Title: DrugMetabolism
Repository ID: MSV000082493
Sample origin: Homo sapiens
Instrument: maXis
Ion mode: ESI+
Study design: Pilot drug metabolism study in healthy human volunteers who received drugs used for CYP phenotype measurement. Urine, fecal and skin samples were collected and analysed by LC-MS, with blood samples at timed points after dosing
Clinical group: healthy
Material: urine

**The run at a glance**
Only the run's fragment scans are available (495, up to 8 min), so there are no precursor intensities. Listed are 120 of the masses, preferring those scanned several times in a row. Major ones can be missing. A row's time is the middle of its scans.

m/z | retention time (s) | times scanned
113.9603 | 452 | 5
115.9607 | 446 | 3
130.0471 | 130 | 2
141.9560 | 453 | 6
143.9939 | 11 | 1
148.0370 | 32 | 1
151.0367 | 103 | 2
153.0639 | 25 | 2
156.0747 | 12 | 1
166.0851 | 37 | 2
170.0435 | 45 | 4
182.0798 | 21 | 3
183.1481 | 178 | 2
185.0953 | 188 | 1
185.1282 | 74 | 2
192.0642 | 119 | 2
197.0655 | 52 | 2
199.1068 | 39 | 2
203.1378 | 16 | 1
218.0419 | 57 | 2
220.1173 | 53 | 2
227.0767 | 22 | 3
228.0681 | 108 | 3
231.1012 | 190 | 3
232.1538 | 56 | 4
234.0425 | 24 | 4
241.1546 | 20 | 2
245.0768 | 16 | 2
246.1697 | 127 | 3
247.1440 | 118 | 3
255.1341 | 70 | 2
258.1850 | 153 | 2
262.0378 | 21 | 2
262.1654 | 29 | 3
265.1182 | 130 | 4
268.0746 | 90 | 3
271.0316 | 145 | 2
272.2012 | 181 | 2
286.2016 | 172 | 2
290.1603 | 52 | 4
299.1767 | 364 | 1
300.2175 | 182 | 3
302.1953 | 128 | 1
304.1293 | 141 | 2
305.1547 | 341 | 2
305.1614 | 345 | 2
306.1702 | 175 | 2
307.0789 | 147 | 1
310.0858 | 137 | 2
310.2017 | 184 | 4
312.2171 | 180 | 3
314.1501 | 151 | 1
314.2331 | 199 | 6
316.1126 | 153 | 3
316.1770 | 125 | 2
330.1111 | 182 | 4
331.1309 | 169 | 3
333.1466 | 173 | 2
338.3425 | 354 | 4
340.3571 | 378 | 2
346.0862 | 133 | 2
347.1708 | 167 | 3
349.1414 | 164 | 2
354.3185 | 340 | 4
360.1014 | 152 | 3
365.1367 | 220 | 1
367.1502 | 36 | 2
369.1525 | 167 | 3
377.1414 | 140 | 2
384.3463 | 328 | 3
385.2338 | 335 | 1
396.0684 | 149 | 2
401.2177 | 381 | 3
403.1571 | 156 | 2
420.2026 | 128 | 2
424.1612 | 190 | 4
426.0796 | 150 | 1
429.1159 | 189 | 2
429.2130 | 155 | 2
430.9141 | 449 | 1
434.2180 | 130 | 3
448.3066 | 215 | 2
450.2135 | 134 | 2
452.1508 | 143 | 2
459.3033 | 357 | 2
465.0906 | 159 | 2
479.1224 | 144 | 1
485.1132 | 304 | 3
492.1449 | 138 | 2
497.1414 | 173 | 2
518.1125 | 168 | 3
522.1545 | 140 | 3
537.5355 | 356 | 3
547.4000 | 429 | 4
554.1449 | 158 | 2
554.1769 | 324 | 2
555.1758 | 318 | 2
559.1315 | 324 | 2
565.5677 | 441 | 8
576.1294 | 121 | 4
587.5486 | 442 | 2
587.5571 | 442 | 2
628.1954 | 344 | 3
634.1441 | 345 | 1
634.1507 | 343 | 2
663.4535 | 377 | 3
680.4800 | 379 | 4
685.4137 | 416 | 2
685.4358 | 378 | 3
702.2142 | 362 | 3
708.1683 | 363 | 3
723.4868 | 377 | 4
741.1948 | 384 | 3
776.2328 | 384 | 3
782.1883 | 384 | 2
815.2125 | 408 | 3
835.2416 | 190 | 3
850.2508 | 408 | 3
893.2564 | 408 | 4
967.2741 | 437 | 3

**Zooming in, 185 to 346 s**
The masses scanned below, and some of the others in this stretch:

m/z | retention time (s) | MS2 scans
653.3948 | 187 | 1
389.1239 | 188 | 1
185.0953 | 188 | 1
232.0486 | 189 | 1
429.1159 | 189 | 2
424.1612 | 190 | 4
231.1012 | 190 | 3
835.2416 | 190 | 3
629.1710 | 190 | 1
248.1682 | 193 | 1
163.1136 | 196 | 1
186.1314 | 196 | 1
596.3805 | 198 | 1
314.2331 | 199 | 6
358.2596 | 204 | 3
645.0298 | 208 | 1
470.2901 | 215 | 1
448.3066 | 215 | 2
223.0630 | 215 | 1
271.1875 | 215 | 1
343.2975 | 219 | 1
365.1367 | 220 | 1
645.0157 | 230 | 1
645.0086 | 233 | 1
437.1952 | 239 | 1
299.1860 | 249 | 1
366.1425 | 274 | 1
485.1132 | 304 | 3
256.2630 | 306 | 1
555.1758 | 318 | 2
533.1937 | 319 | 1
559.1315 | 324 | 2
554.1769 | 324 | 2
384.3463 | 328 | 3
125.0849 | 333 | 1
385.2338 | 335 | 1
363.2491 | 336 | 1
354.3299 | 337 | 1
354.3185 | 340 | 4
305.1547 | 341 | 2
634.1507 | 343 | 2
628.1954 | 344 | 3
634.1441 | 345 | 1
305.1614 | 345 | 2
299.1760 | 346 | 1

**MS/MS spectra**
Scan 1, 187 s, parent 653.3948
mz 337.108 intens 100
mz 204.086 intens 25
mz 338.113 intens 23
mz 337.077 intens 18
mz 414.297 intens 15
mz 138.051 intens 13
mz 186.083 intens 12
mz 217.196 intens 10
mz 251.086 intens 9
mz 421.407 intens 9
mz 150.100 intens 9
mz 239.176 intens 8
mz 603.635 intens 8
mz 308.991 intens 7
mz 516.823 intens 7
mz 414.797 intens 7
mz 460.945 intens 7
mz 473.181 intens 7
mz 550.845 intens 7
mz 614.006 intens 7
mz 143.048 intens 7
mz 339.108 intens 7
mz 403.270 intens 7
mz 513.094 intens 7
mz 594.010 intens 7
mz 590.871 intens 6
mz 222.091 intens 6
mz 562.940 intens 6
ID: Likely formula C34H56N2O10 ([M+H]+, ion C34H57N2O10+). This scan alone may not settle the call. (p = 0.80).
Possible structures for C34H56N2O10 [M+H]+ (probability): 0.25 CC(=O)NC1C(OC2CC3CC(O)CCC3(C)C3CCC4(C)C(C(C)CCC(=O)NCC(=O)O)CCC4C23)OC(CO)C(O)C1O; 0.19 CC(=O)NC1C(OC2CCC3(C)C(C2)CC(O)C2C3CCC3(C)C(C(C)CCC(=O)NCC(=O)O)CCC23)OC(CO)C(O)C1O; 0.06 CC(=O)NC1C(OC2CCC3(C)C(CCC4C3CC(O)C3(C)C(C(C)CCC(=O)NCC(=O)O)CCC43)C2)OC(CO)C(O)C1O; 0.50 none of these
Fragment ions: 421.407: C28H53O2+; 414.297: C26H40NO3+; 222.091: C15H12NO+; 217.196: C16H25+; 204.086: C8H14NO5+; 143.048: C10H7O+

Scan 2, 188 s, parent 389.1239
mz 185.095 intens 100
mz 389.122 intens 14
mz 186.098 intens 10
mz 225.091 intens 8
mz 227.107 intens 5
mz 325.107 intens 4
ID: Tentative composition C20H21O8+. (p = 0.74).
Fragment ions: 389.122: precursor; 325.107: C19H17O5+ (loss of CH2O2 + H2O); 227.107: C15H15O2+; 225.091: C15H13O2+; 185.095: C13H13O+

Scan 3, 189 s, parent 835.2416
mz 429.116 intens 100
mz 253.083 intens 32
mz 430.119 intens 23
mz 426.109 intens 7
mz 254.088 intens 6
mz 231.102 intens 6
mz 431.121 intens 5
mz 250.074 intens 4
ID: Tentative composition C40H44NaO18+. (p = 0.83). Likely class: Organooxygen compounds.
Fragment ions: 231.102: C14H15O3+

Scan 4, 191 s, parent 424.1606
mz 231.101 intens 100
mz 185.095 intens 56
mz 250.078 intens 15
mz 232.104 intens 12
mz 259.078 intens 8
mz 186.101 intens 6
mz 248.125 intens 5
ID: Tentatively Naproxen Glucuronide, COc1ccc2cc(C(C)C(=O)OC3OC(C(=O)O)C(O)C(O)C3O)ccc2c1 or a related isomer (C20H22O9, [M+NH4]+). (p = 0.64).
Fragment ions: 259.078: C11H15O7+; 248.125: C14H18NO3+; 231.101: C14H15O3+; 185.095: C13H13O+

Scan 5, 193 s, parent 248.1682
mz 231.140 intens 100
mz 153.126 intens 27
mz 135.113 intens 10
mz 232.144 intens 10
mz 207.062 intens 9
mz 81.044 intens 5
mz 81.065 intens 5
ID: Tentative composition C12H26NO2S+. Another ion of the same compound would help confirm this. (p = 0.72).
Fragment ions: 231.140: C12H23O2S+ (loss of NH3); 153.126: C10H17O+

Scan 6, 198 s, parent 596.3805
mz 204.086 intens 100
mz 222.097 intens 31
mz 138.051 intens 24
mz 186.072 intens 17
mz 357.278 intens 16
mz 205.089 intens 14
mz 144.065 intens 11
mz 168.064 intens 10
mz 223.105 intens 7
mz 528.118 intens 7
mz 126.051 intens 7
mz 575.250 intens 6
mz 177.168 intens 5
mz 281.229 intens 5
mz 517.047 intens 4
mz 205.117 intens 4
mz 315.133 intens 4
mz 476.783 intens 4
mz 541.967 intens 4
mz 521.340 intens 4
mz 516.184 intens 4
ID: Likely formula C32H53NO9 ([M+H]+, ion C32H54NO9+). (p = 0.94). Likely class: Steroids and steroid derivatives.
Possible structures for C32H53NO9 [M+H]+ (probability): 0.17 CC(=O)NC1C(OC2CC3C4CCC(C(C)CCC(=O)O)C4(C)CCC3C3(C)CCC(O)CC23)OC(CO)C(O)C1O; 0.17 CC(=O)NC1C(OC2CCC3(C)C(CCC4C3CC(O)C3(C)C(C(C)CCC(=O)O)CCC43)C2)OC(CO)C(O)C1O; 0.10 CC(=O)NC1C(OC2CCC3(C)C(C2)CC(O)C2C3CCC3(C)C(C(C)CCC(=O)O)CCC23)OC(CO)C(O)C1O; 0.08 CC(=O)NC1C(OC2CCC3(C)C(C2)C(O)CC2C4CCC(C(C)CCC(=O)O)C4(C)CCC23)OC(CO)C(O)C1O; 0.07 CC(=O)NC1C(OC2CC3CC(O)CCC3(C)C3CCC4(C)C(C(C)CCC(=O)O)CCC4C23)OC(CO)C(O)C1O; 0.41 none of these
Fragment ions: 521.340: C30H49O7+ (loss of C2H5NO2); 357.278: C24H37O2+; 222.097: C8H16NO6+; 204.086: C8H14NO5+; 168.064: C8H10NO3+; 144.065: C6H10NO3+

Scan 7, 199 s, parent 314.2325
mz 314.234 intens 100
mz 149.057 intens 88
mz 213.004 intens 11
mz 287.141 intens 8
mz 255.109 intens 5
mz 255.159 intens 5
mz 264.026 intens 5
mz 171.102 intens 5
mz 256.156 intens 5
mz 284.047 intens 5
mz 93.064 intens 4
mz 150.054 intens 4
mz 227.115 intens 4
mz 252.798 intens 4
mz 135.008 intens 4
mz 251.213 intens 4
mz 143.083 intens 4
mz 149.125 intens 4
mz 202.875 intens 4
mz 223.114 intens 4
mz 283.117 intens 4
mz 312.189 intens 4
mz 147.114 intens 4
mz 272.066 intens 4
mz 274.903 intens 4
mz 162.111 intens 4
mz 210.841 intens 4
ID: Composition C17H32NO4+; not identified further. This scan alone may not settle the call.

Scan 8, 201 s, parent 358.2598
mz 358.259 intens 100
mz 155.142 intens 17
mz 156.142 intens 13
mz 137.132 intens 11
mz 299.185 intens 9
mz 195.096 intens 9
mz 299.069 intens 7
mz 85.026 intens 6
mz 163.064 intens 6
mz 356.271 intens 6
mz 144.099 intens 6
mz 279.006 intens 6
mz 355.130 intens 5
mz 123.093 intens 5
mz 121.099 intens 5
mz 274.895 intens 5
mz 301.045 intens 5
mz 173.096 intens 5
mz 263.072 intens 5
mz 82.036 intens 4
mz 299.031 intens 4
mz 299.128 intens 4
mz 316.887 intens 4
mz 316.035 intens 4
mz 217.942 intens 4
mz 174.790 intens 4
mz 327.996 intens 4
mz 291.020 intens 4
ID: Tentative composition C19H36NO5+. This scan alone may not settle the call.

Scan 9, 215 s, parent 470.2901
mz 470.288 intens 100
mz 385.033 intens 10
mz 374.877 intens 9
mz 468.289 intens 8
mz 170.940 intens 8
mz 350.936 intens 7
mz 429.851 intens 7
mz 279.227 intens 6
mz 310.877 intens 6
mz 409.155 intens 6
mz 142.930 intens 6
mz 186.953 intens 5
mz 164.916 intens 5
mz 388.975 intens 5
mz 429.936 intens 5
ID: Composition C26H41NNaO5+; not identified further. Another ion of the same compound would help confirm this.

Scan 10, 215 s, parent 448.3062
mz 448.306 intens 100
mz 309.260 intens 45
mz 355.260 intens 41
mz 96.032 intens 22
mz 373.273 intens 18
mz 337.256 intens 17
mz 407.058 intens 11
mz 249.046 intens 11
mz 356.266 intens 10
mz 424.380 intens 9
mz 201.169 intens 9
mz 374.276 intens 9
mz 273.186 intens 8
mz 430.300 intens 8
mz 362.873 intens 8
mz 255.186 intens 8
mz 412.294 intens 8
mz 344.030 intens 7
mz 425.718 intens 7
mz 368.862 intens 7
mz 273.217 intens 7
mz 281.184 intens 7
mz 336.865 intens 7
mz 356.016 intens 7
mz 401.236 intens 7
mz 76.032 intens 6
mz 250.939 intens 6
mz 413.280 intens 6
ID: Composition C26H42NO5+; not identified further.

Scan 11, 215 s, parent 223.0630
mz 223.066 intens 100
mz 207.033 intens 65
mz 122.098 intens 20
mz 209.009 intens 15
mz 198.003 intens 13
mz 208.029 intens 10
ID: Reads as siloxane background ion. This scan alone may not settle the call. (p = 0.93)

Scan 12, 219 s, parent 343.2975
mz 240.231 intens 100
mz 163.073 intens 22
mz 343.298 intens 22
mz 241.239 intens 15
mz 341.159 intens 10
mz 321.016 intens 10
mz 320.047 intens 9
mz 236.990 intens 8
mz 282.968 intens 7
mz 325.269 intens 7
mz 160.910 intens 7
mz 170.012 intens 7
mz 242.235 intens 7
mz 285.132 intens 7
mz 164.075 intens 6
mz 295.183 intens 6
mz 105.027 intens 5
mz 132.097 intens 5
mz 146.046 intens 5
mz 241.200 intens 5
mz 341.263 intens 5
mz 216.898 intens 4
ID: Tentative composition C19H39N2O3+. This scan alone may not settle the call. (p = 0.86).
Fragment ions: 343.298: precursor; 240.231: C15H30NO+

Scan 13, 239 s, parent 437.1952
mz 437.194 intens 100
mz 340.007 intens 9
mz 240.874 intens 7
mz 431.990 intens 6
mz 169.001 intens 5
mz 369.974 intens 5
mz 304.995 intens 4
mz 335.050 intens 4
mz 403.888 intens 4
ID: Tentative composition C24H30NaO6+. Another ion of the same compound would help confirm this.

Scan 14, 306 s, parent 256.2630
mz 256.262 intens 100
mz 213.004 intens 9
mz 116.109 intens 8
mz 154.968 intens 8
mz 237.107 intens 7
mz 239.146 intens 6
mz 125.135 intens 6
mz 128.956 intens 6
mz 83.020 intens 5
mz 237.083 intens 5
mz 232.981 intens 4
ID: Tentative composition C16H34NO+. This scan alone may not settle the call.

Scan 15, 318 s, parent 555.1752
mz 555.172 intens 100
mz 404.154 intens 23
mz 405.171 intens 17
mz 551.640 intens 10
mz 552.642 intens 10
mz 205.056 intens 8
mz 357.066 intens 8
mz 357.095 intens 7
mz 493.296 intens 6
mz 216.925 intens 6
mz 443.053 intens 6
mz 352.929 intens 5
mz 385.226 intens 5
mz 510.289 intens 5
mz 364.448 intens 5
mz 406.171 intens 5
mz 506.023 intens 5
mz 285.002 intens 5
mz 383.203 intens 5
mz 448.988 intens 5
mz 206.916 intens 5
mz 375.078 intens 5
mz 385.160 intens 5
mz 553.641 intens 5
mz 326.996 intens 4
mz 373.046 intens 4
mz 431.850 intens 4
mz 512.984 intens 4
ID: Reads as siloxane background ion. This scan alone may not settle the call. (p = 0.91)

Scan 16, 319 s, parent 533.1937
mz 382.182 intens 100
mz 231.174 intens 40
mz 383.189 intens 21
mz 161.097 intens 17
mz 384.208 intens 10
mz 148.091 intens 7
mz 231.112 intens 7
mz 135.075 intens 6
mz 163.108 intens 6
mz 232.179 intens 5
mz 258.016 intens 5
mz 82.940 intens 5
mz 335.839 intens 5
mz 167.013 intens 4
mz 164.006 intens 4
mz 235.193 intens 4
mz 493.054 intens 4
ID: Ranked ion formulas (unconfirmed): C26H33N2O8S+, score 0.10.

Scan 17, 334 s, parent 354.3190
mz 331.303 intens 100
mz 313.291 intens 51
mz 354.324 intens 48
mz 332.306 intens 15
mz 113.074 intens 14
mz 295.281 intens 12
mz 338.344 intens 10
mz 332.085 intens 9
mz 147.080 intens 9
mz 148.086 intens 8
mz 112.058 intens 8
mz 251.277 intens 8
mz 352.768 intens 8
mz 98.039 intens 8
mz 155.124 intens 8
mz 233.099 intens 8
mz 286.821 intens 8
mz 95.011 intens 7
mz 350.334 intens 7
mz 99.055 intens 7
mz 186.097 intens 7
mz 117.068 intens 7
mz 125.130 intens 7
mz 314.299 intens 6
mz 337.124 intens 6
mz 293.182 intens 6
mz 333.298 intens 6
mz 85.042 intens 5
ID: Small ions: 125.130 C9H17+, 99.055 C4H7N2O+.

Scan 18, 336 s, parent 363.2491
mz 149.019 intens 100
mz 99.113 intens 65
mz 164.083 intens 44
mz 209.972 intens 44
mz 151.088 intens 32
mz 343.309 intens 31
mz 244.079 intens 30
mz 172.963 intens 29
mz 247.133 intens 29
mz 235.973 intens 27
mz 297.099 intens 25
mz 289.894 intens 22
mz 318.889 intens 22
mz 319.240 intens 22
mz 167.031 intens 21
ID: Tentative composition C22H35O4+. This scan alone may not settle the call. Much of the strong signal is not assigned to this ion.

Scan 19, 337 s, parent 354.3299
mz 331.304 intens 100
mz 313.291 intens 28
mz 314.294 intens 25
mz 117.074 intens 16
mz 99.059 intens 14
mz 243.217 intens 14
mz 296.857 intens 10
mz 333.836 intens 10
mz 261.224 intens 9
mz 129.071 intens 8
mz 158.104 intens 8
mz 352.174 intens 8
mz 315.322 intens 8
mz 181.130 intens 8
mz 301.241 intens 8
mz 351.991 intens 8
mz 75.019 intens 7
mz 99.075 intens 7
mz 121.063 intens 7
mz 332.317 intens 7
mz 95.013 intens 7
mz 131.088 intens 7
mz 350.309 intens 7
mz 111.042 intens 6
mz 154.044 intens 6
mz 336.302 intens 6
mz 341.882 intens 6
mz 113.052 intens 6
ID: Small ions: 95.013 C5H3O2+.

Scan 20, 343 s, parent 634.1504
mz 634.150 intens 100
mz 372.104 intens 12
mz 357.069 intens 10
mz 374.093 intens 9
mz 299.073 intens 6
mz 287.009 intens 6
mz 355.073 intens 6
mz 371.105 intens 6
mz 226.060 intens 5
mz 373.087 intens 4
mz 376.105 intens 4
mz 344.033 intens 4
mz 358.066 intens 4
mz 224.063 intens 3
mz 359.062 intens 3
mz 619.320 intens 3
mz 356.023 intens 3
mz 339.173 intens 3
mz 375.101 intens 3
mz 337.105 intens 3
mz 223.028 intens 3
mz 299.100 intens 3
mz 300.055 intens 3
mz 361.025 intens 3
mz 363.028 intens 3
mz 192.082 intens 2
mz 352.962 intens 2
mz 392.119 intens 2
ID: Tentative composition C27H30NaO16+. What was isolated is the M+1 isotope of that ion. (p = 0.58)

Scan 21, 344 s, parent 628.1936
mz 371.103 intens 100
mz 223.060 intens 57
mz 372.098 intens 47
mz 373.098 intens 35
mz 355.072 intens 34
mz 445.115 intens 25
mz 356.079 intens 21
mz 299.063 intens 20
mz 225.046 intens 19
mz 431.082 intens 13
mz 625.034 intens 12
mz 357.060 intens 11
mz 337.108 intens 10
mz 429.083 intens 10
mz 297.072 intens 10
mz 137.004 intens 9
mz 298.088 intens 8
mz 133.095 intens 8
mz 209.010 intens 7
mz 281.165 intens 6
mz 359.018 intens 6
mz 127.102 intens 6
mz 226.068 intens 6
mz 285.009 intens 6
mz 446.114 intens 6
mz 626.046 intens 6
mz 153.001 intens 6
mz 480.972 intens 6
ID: Reads as siloxane background ion. (p = 0.95)

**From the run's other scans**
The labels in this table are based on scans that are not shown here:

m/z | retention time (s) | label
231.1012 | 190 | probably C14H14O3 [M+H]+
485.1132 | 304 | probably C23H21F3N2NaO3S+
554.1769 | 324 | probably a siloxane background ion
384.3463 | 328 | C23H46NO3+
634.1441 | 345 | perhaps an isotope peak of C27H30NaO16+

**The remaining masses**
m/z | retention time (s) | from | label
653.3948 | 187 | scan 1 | probably C34H56N2O10 [M+H]+
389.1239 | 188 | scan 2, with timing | probably [M+H-H2O]+ of the molecule that gives 424.1612 (tentatively Naproxen Glucuronide or an isomer)
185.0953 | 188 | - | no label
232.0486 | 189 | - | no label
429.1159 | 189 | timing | probably [M+Na]+ of the molecule that gives 424.1612 (tentatively Naproxen Glucuronide or an isomer)
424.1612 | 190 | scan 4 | tentatively Naproxen Glucuronide or an isomer, C20H22O9 [M+NH4]+
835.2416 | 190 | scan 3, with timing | probably [2M+Na]+ of the molecule that gives 424.1612 (tentatively Naproxen Glucuronide or an isomer)
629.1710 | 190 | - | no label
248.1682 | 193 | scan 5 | tentatively C12H26NO2S+
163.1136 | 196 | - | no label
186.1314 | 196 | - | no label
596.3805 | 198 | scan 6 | probably C32H53NO9 [M+H]+
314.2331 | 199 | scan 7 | probably C17H32NO4+
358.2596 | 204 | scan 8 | tentatively C19H36NO5+
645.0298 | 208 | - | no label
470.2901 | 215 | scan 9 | probably C26H41NNaO5+
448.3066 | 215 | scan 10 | probably C26H42NO5+
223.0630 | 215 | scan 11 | probably a siloxane background ion
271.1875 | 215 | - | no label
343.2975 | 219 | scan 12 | tentatively C19H39N2O3+
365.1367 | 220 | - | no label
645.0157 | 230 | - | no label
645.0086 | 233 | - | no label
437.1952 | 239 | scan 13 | tentatively C24H30NaO6+
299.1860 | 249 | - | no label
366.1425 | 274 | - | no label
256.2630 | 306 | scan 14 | tentatively C16H34NO+
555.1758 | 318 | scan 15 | probably a siloxane background ion
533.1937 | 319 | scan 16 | no label
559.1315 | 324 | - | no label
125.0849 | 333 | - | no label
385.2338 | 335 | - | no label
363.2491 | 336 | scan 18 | tentatively C22H35O4+ (the spectrum may be mixed)
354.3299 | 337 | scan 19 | no label
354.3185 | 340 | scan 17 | no label
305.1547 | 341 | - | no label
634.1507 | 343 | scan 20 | perhaps an isotope peak of C27H30NaO16+
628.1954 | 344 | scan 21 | probably a siloxane background ion
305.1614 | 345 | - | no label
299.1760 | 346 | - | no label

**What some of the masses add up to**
- At 190 s, 4 masses probably come from one molecule, tentatively Naproxen Glucuronide or an isomer (C20H22O9): 424.1612 [M+NH4]+, 429.1159 [M+Na]+, 389.1239 [M+H-H2O]+ and 835.2416 [2M+Na]+.